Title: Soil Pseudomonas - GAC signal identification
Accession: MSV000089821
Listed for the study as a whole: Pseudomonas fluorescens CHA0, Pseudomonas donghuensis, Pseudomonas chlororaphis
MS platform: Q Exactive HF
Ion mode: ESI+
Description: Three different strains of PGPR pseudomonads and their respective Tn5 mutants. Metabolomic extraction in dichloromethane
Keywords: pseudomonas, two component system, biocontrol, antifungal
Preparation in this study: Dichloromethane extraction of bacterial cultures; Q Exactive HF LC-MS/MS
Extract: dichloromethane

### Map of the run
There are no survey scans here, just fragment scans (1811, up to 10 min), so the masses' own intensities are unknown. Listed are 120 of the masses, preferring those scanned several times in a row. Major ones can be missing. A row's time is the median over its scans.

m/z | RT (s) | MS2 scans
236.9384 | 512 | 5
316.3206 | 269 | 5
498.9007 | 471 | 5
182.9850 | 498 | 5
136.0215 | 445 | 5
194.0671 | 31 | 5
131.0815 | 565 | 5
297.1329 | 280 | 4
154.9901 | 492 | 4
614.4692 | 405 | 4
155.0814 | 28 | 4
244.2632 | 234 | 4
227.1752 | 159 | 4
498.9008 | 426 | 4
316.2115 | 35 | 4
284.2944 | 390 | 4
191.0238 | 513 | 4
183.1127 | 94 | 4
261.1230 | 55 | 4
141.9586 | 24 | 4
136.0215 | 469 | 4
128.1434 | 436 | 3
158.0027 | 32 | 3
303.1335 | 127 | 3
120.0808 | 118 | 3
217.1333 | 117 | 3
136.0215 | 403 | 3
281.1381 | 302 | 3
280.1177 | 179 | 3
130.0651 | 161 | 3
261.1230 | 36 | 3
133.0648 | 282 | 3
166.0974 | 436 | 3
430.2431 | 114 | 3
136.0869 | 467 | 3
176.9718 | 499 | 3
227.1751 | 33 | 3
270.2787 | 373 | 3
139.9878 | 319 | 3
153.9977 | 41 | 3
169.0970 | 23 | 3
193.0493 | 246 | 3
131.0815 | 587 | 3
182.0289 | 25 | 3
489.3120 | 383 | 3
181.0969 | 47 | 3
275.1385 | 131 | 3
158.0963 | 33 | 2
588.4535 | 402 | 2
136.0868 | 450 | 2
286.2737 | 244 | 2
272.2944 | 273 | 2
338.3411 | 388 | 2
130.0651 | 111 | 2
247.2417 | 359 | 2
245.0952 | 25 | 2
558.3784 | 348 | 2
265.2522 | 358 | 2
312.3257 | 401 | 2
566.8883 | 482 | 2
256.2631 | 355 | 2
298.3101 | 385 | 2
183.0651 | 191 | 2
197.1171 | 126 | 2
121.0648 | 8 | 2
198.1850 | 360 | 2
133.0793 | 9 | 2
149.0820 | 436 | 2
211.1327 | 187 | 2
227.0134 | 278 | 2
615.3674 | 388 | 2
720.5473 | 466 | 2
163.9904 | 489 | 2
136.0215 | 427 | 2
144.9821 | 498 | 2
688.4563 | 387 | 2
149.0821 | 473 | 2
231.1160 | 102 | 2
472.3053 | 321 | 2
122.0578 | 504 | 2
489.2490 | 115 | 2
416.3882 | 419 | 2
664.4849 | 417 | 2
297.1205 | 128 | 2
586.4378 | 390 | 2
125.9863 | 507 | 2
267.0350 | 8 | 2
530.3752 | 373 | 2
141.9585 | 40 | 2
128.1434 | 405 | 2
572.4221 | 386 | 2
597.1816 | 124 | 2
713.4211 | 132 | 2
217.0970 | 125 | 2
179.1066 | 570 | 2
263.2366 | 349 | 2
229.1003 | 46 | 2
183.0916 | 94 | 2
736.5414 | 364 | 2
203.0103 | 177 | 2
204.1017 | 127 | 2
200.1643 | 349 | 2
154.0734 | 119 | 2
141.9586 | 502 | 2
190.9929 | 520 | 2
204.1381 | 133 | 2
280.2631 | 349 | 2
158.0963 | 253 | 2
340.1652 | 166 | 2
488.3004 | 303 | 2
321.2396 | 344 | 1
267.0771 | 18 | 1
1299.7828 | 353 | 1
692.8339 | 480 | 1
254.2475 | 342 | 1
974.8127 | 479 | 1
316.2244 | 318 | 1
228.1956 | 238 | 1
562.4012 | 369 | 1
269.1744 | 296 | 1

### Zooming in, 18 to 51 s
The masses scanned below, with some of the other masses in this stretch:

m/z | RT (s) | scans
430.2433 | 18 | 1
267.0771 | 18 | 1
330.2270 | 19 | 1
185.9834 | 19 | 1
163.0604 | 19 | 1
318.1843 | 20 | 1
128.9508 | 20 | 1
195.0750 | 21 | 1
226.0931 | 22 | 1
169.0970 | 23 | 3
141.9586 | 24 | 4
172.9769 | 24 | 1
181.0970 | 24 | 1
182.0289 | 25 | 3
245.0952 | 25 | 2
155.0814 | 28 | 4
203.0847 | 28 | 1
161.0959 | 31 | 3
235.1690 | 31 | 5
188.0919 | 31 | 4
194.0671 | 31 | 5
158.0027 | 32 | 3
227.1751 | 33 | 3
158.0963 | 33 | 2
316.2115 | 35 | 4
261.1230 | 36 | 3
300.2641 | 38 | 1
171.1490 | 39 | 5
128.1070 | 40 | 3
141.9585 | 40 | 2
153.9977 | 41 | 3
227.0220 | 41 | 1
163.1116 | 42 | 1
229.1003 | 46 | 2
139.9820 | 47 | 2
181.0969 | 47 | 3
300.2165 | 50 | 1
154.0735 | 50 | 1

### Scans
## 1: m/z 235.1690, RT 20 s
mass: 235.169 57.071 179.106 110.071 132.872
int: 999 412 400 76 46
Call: [M+H]+ of C15H22O2; a weak lead is 3,5-Ditert-butyl-4-hydroxybenzaldehyde, CC(C)(C)c1cc(C=O)cc(C(C)(C)C)c1O or something close to it. Confidence 0.52.
Fragment ions: 57.071 = C4H9+ (C11H14O2 lost); 179.106 = C11H15O2+ (C4H8 lost); 235.169 = precursor
Candidates for C15H22O2 [M+H]+, with the chance of each: 3,5-Ditert-butyl-4-hydroxybenzaldehyde, CC(C)(C)c1cc(C=O)cc(C(C)(C)C)c1O: 46%; 3,5-Di-tert-butylsalicylaldehyde, CC(C)(C)c1cc(C=O)c(O)c(C(C)(C)C)c1: 7%; something else: 47%

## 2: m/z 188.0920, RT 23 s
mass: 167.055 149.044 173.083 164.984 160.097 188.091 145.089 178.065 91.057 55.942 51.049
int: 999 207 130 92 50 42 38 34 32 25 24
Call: Likely siloxane background ion. Confidence 0.95.

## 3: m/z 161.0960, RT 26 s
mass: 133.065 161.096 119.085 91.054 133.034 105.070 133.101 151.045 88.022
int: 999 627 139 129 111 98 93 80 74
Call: Composition C11H13O+; not identified further. Confidence 1.00.
Fragment ions: 91.054 = C7H7+ (C4H6O lost); 105.070 = C8H9+ (C3H4O lost); 119.085 = C9H11+ (C2H2O lost); 133.065 = C9H9O+ (C2H4 lost); 133.101 = C10H13+ (CO lost); 161.096 = precursor

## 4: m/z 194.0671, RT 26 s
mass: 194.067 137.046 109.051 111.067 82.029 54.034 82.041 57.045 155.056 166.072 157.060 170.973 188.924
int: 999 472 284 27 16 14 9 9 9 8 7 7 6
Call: Tentatively Toxoflavin, Cn1ncnc2c(=O)n(C)c(=O)nc1-2 (C7H7N5O2, [M+H]+). Confidence 0.56.
Fragment ions: 109.051 = C4H5N4+ (C3H3NO2 lost); 111.067 = C4H7N4+ (C3HNO2 lost); 137.046 = C5H5N4O+ (C2H3NO lost); 194.067 = precursor
Candidates for C7H7N5O2 [M+H]+, with the chance of each: Toxoflavin, Cn1ncnc2c(=O)n(C)c(=O)nc1-2: 56%; Fervenulin, Cn1c(=O)c2ncnnc2n(C)c1=O: 14%; 3,6-dimethyl-4aH-pyrimido[5,4-e][1,2,4]triazine-5,7-dione, CC1=NC2C(=O)N(C)C(=O)N=C2N=N1: 6%; CN1C(=O)C(=N)C(=NC#N)N(C)C1=O: 3%; something else: 21%

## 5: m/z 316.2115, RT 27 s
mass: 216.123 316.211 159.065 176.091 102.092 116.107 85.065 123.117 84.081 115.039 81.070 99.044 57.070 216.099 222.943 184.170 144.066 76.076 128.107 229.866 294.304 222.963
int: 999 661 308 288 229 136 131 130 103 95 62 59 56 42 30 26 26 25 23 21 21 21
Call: Tentatively COC(=O)CCC(=O)OCCN1C(C)(C)CC(O)CC1(C)C (C16H29NO5, [M+H]+). Confidence 0.64.
Fragment ions: 57.070 = C4H9+; 81.070 = C6H9+; 84.081 = C5H10N+; 85.065 = C5H9O+; 99.044 = C5H7O2+; 102.092 = C5H12NO+; 115.039 = C5H7O3+; 116.107 = C6H14NO+; 123.117 = C9H15+ (C7H15NO5 lost); 159.065 = C7H11O4+ (C9H19NO lost); 176.091 = C7H14NO4+ (C9H16O lost); 216.123 = C10H18NO4+ (C6H12O lost); 316.211 = precursor
Candidates for C16H29NO5 [M+H]+, with the chance of each: COC(=O)CCC(=O)OCCN1C(C)(C)CC(O)CC1(C)C: 64%; C=C(CC(=O)OC)OOCCN1C(C)(C)CC(O)CC1(C)C: 6%; COC(=O)CCC(=O)OCCN1C(C)(C)CCC(O)C1(C)C: 3%; something else: 27%

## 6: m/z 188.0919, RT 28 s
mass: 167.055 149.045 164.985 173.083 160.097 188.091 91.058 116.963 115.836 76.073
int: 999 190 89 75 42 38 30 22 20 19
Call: Likely siloxane background ion. Confidence 0.95.

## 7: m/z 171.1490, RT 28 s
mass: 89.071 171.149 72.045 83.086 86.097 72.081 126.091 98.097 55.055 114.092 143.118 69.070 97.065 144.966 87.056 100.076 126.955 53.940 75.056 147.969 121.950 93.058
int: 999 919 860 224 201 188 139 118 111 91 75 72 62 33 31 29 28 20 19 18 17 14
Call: C9H19N2O+; most likely C9H18N2O as [M+H]+. No structure assigned. Confidence 0.94.
Fragment ions: 55.055 = C4H7+ (C5H12N2O lost); 69.070 = C5H9+ (C4H10N2O lost); 72.045 = C3H6NO+ (C6H13N lost); 72.081 = C4H10N+ (C5H9NO lost); 83.086 = C6H11+ (C3H8N2O lost); 86.097 = C5H12N+ (C4H7NO lost); 89.071 = C3H9N2O+ (C6H10 lost); 97.065 = C6H9O+ (C3H10N2 lost); 98.097 = C6H12N+ (C3H7NO lost); 114.092 = C6H12NO+ (C3H7N lost); 126.091 = C7H12NO+ (C2H7N lost); 143.118 = C7H15N2O+ (C2H4 lost); 171.149 = precursor
Candidates for C9H18N2O [M+H]+, with the chance of each: 3-Cyclohexyl-1,1-dimethylurea, CN(C)C(=O)NC1CCCCC1: 38%; something else: 62%

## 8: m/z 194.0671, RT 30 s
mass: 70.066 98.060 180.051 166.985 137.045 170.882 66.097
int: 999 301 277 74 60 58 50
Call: C7H8N5O2+; most likely C7H7N5O2 as [M+H]+. No structure assigned. Confidence 0.73.
Fragment ions: 70.066 = C4H8N+ (C3N4O2 lost); 98.060 = C5H8NO+ (C2N4O lost); 137.045 = C5H5N4O+ (C2H3NO lost); 180.051 = C6H6N5O2+ (CH2 lost)
Candidates for C7H7N5O2 [M+H]+, with the chance of each: methyl 6-amino-7H-purine-8-carboxylate, COC(=O)c1nc2ncnc(N)c2[nH]1: 48%; something else: 52%

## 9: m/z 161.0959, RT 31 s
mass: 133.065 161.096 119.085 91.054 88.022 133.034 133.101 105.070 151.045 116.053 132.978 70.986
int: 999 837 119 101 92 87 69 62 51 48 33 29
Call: Composition C11H13O+; not identified further. Confidence 1.00.
Fragment ions: 91.054 = C7H7+ (C4H6O lost); 105.070 = C8H9+ (C3H4O lost); 119.085 = C9H11+ (C2H2O lost); 133.065 = C9H9O+ (C2H4 lost); 133.101 = C10H13+ (CO lost); 161.096 = precursor
Candidates for C11H14O2 [M+H-H2O]+, with the chance of each: 3-(4-ethylphenyl)propanoic Acid, CCc1ccc(CCC(=O)O)cc1: 12%; Ethyl 3-phenylpropionate, CCOC(=O)CCc1ccccc1: 6%; something else: 82%

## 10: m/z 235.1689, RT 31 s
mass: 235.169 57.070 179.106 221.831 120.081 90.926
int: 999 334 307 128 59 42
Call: Losses from the precursor: C4H8 to 179.106.

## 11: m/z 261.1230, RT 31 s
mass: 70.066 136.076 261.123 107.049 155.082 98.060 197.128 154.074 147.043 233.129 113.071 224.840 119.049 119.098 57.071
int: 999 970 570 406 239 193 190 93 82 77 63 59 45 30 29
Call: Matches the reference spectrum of cyclo(tyrosyl-prolyl). Formula C14H16N2O3, ion [M+H]+, structure O=C1C(Cc2ccc(O)cc2)N=C(O)C2CCCN12.
Fragment ions: 70.066 = C4H8N+ pyrrolinium (proline/pyrrolidine immonium); 98.060 = C5H8NO+ (C9H9NO2 lost); 107.049 = C7H7O+ hydroxybenzyl; 113.071 = C5H9N2O+ (C9H8O2 lost); 119.049 = C8H7O+ (C6H10N2O2 lost); 136.076 = C8H10NO+ tyrosine immonium; 147.043 = C9H7O2+ (C5H10N2O lost); 155.082 = C7H11N2O2+ (C7H6O lost); 233.129 = C13H17N2O2+ (CO lost); 261.123 = precursor

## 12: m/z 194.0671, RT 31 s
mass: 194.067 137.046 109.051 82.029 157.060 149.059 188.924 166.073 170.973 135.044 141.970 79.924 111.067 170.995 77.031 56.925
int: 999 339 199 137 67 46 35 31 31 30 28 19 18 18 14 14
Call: Tentatively Toxoflavin, Cn1ncnc2c(=O)n(C)c(=O)nc1-2 (C7H7N5O2, [M+H]+). Confidence 0.55.
Fragment ions: 82.029 = C4H4NO+ (C3H4N4O lost); 109.051 = C4H5N4+ (C3H3NO2 lost); 111.067 = C4H7N4+ (C3HNO2 lost); 137.046 = C5H5N4O+ (C2H3NO lost); 166.073 = C6H8N5O+ (CO lost); 194.067 = precursor
Candidates for C7H7N5O2 [M+H]+, with the chance of each: Toxoflavin, Cn1ncnc2c(=O)n(C)c(=O)nc1-2: 55%; Fervenulin, Cn1c(=O)c2ncnnc2n(C)c1=O: 14%; 3,6-dimethyl-4aH-pyrimido[5,4-e][1,2,4]triazine-5,7-dione, CC1=NC2C(=O)N(C)C(=O)N=C2N=N1: 6%; CN1C(=O)C(=N)C(=NC#N)N(C)C1=O: 3%; something else: 22%

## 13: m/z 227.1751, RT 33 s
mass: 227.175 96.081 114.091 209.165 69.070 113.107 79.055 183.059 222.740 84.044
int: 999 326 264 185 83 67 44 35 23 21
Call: Composition C12H23N2O2+; not identified further. Confidence 0.99.
Fragment ions: 69.070 = C5H9+ (C7H14N2O2 lost); 79.055 = C6H7+ (C6H16N2O2 lost); 84.044 = C4H6NO+ (C8H17NO lost); 96.081 = C6H10N+ (C6H13NO2 lost); 113.107 = C6H13N2+ (C6H10O2 lost); 114.091 = C6H12NO+ (C6H11NO lost); 209.165 = C12H21N2O+ (H2O lost); 227.175 = precursor

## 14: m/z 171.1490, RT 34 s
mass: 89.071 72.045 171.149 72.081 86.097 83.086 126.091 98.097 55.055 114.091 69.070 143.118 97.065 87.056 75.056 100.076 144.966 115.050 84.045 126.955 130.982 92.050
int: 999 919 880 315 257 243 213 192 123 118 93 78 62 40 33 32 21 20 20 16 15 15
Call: C9H19N2O+; most likely C9H18N2O as [M+H]+. No structure assigned. Confidence 0.93.
Fragment ions: 55.055 = C4H7+ (C5H12N2O lost); 69.070 = C5H9+ (C4H10N2O lost); 72.045 = C3H6NO+ (C6H13N lost); 72.081 = C4H10N+ (C5H9NO lost); 83.086 = C6H11+ (C3H8N2O lost); 86.097 = C5H12N+ (C4H7NO lost); 87.056 = C3H7N2O+ (C6H12 lost); 89.071 = C3H9N2O+ (C6H10 lost); 97.065 = C6H9O+ (C3H10N2 lost); 98.097 = C6H12N+ (C3H7NO lost); 114.091 = C6H12NO+ (C3H7N lost); 126.091 = C7H12NO+ (C2H7N lost); 143.118 = C7H15N2O+ (C2H4 lost); 171.149 = precursor
Candidates for C9H18N2O [M+H]+, with the chance of each: 3-Cyclohexyl-1,1-dimethylurea, CN(C)C(=O)NC1CCCCC1: 37%; something else: 63%

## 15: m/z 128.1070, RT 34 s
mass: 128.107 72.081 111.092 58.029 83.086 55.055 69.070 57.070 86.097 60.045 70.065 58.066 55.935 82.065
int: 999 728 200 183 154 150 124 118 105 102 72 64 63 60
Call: Composition C7H14NO+; not identified further. Confidence 0.97.
Fragment ions: 55.055 = C4H7+ (C3H7NO lost); 57.070 = C4H9+ (C3H5NO lost); 58.029 = C2H4NO+ (C5H10 lost); 58.066 = C3H8N+ (C4H6O lost); 60.045 = C2H6NO+ (C5H8 lost); 69.070 = C5H9+ (C2H5NO lost); 70.065 = C4H8N+ (C3H6O lost); 72.081 = C4H10N+ (C3H4O lost); 82.065 = C5H8N+ (C2H6O lost); 83.086 = C6H11+ (CH3NO lost); 86.097 = C5H12N+ (C2H2O lost); 128.107 = precursor

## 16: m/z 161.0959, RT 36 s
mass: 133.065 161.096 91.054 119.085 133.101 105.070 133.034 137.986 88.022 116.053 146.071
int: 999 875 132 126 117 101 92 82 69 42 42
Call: Composition C11H13O+; not identified further. Confidence 1.00.
Fragment ions: 91.054 = C7H7+ (C4H6O lost); 105.070 = C8H9+ (C3H4O lost); 119.085 = C9H11+ (C2H2O lost); 133.065 = C9H9O+ (C2H4 lost); 133.101 = C10H13+ (CO lost); 161.096 = precursor

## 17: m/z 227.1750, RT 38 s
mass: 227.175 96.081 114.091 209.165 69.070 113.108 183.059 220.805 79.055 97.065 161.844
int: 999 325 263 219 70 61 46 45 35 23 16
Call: Composition C12H23N2O2+; not identified further. Confidence 0.99.
Fragment ions: 69.070 = C5H9+ (C7H14N2O2 lost); 79.055 = C6H7+ (C6H16N2O2 lost); 96.081 = C6H10N+ (C6H13NO2 lost); 97.065 = C6H9O+ (C6H14N2O lost); 113.108 = C6H13N2+ (C6H10O2 lost); 114.091 = C6H12NO+ (C6H11NO lost); 209.165 = C12H21N2O+ (H2O lost); 227.175 = precursor

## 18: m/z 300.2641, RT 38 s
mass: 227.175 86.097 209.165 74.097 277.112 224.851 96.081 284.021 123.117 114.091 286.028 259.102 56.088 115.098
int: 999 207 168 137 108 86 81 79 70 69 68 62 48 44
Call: Tentative composition C16H34N3O2+. Confidence 0.67.
Fragment ions: 74.097 = C4H12N+; 86.097 = C5H12N+; 96.081 = C6H10N+; 114.091 = C6H12NO+ (C10H22N2O lost); 123.117 = C9H15+ (C7H19N3O2 lost); 227.175 = C12H23N2O2+ (C4H11N lost)

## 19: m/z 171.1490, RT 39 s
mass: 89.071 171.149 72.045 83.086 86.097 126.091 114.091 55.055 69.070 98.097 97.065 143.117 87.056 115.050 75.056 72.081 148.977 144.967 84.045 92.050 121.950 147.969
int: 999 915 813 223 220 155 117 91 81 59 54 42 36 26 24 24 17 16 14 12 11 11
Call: C9H19N2O+; most likely C9H18N2O as [M+H]+. No structure assigned. Confidence 0.94.
Fragment ions: 55.055 = C4H7+ (C5H12N2O lost); 69.070 = C5H9+ (C4H10N2O lost); 72.045 = C3H6NO+ (C6H13N lost); 83.086 = C6H11+ (C3H8N2O lost); 86.097 = C5H12N+ (C4H7NO lost); 89.071 = C3H9N2O+ (C6H10 lost); 97.065 = C6H9O+ (C3H10N2 lost); 98.097 = C6H12N+ (C3H7NO lost); 114.091 = C6H12NO+ (C3H7N lost); 126.091 = C7H12NO+ (C2H7N lost); 143.117 = C7H15N2O+ (C2H4 lost); 171.149 = precursor
Candidates for C9H18N2O [M+H]+, with the chance of each: 3-Cyclohexyl-1,1-dimethylurea, CN(C)C(=O)NC1CCCCC1: 38%; something else: 62%

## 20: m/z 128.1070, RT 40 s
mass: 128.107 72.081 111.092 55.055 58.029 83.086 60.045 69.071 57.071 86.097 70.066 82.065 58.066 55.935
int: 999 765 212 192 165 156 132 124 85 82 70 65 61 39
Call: Composition C7H14NO+; not identified further. Confidence 0.97.
Fragment ions: 55.055 = C4H7+ (C3H7NO lost); 57.071 = C4H9+ (C3H5NO lost); 58.029 = C2H4NO+ (C5H10 lost); 58.066 = C3H8N+ (C4H6O lost); 60.045 = C2H6NO+ (C5H8 lost); 69.071 = C5H9+ (C2H5NO lost); 70.066 = C4H8N+ (C3H6O lost); 72.081 = C4H10N+ (C3H4O lost); 82.065 = C5H8N+ (C2H6O lost); 83.086 = C6H11+ (CH3NO lost); 86.097 = C5H12N+ (C2H2O lost); 128.107 = precursor

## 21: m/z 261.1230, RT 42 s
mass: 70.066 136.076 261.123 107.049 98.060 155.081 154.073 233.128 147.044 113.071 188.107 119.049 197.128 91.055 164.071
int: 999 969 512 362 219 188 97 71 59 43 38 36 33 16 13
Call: Neutral formula C14H16N2O3 ([M+H]+); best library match cyclo(tyrosyl-prolyl), SMILES c1(CC2N=C(O)C3CCCN3C2=O)ccc(O)cc1. Regioisomers cannot be ruled out by MS2.
Fragment ions: 70.066 = C4H8N+ pyrrolinium (proline/pyrrolidine immonium); 98.060 = C5H8NO+ (C9H9NO2 lost); 107.049 = C7H7O+ hydroxybenzyl; 113.071 = C5H9N2O+ (C9H8O2 lost); 119.049 = C8H7O+ (C6H10N2O2 lost); 136.076 = C8H10NO+ tyrosine immonium; 147.044 = C9H7O2+ (C5H10N2O lost); 155.081 = C7H11N2O2+ (C7H6O lost); 188.107 = C12H14NO+ (C2H3NO2 lost); 233.128 = C13H17N2O2+ (CO lost); 261.123 = precursor

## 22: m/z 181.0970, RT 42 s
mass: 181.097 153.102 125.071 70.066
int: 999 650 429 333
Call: Composition C9H13N2O2+; not identified further. May be an in-source fragment. Confidence 0.99.
Fragment ions: 70.066 = C4H8N+ (C5H5NO2 lost); 125.071 = C6H9N2O+ (C3H4O lost); 153.102 = C8H13N2O+ (CO lost); 181.097 = precursor

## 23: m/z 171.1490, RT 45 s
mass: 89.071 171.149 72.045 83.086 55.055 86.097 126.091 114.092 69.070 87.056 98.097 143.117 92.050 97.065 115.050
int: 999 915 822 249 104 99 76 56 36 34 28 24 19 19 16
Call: C9H19N2O+; most likely C9H18N2O as [M+H]+. No structure assigned. Confidence 0.94.
Fragment ions: 55.055 = C4H7+ (C5H12N2O lost); 72.045 = C3H6NO+ (C6H13N lost); 83.086 = C6H11+ (C3H8N2O lost); 86.097 = C5H12N+ (C4H7NO lost); 89.071 = C3H9N2O+ (C6H10 lost); 114.092 = C6H12NO+ (C3H7N lost); 126.091 = C7H12NO+ (C2H7N lost); 171.149 = precursor
Candidates for C9H18N2O [M+H]+, with the chance of each: 3-Cyclohexyl-1,1-dimethylurea, CN(C)C(=O)NC1CCCCC1: 38%; something else: 62%

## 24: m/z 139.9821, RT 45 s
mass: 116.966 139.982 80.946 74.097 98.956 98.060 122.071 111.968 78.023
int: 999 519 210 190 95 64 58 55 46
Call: Likely inorganic or metal-containing ion. Confidence 0.80.

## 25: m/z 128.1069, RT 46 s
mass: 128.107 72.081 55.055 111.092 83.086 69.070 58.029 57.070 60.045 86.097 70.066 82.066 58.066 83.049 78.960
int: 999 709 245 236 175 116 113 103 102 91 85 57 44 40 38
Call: Composition C7H14NO+; not identified further. Confidence 0.97.
Fragment ions: 55.055 = C4H7+ (C3H7NO lost); 57.070 = C4H9+ (C3H5NO lost); 58.029 = C2H4NO+ (C5H10 lost); 58.066 = C3H8N+ (C4H6O lost); 60.045 = C2H6NO+ (C5H8 lost); 69.070 = C5H9+ (C2H5NO lost); 70.066 = C4H8N+ (C3H6O lost); 72.081 = C4H10N+ (C3H4O lost); 82.066 = C5H8N+ (C2H6O lost); 83.049 = C5H7O+ (C2H7N lost); 83.086 = C6H11+ (CH3NO lost); 86.097 = C5H12N+ (C2H2O lost); 128.107 = precursor

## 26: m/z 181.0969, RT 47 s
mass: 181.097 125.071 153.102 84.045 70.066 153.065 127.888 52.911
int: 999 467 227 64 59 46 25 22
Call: Composition C9H13N2O2+; not identified further. May be an in-source fragment. Confidence 1.00.
Fragment ions: 70.066 = C4H8N+ (C5H5NO2 lost); 84.045 = C4H6NO+ (C5H7NO lost); 125.071 = C6H9N2O+ (C3H4O lost); 153.065 = C7H9N2O2+ (C2H4 lost); 153.102 = C8H13N2O+ (CO lost); 181.097 = precursor

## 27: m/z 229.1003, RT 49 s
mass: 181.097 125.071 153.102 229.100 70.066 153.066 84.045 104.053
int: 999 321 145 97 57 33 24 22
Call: Composition C10H17N2O2S+; not identified further. Confidence 1.00.
Fragment ions: 70.066 = C4H8N+ (C6H9NO2S lost); 125.071 = C6H9N2O+ (C4H8OS lost); 153.102 = C8H13N2O+ (C2H4OS lost); 181.097 = C9H13N2O2+ (CH4S lost); 229.100 = precursor

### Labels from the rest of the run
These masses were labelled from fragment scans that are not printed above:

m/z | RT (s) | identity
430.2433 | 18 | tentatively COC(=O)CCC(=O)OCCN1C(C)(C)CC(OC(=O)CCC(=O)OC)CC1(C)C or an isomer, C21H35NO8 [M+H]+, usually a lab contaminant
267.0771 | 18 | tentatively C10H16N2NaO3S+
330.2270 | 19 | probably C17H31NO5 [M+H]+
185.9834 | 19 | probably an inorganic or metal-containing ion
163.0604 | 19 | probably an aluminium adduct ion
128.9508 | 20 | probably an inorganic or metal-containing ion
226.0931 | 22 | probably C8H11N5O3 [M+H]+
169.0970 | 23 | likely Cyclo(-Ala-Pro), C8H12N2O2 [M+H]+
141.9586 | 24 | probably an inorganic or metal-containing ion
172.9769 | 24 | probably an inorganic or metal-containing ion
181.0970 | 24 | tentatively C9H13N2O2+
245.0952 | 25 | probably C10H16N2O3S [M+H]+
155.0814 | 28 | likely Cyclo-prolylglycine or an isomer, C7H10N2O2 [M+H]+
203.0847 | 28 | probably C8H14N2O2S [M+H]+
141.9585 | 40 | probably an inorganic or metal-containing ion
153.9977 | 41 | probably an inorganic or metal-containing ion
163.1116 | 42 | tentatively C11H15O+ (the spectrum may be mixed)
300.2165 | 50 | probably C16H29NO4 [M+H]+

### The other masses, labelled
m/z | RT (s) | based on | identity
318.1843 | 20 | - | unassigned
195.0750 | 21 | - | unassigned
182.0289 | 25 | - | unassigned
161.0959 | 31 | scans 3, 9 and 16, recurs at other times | C11H13O+ (perhaps background, or a peak's tail)
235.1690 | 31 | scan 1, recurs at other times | tentatively 3,5-Ditert-butyl-4-hydroxybenzaldehyde or an isomer, C15H22O2 [M+H]+, usually a lab contaminant (perhaps background, or a peak's tail)
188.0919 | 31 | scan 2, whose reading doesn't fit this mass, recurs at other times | unassigned (perhaps background, or a peak's tail)
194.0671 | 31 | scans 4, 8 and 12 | tentatively Toxoflavin, C7H7N5O2 [M+H]+
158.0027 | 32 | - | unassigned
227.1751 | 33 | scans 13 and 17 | C12H23N2O2+
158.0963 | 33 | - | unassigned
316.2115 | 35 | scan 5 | tentatively COC(=O)CCC(=O)OCCN1C(C)(C)CC(O)CC1(C)C, C16H29NO5 [M+H]+, usually a lab contaminant
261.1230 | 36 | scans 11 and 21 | putatively cyclo(tyrosyl-prolyl), C14H16N2O3 [M+H]+
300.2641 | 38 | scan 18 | tentatively C16H34N3O2+
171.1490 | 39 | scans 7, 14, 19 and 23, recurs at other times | probably C9H18N2O [M+H]+ (perhaps background, or a peak's tail)
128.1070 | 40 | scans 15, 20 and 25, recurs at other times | C7H14NO+ (perhaps background, or a peak's tail)
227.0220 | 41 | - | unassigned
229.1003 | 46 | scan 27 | C10H17N2O2S+
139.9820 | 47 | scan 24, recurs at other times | probably an inorganic or metal-containing ion (perhaps background, or a peak's tail)
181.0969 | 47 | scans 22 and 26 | C9H13N2O2+
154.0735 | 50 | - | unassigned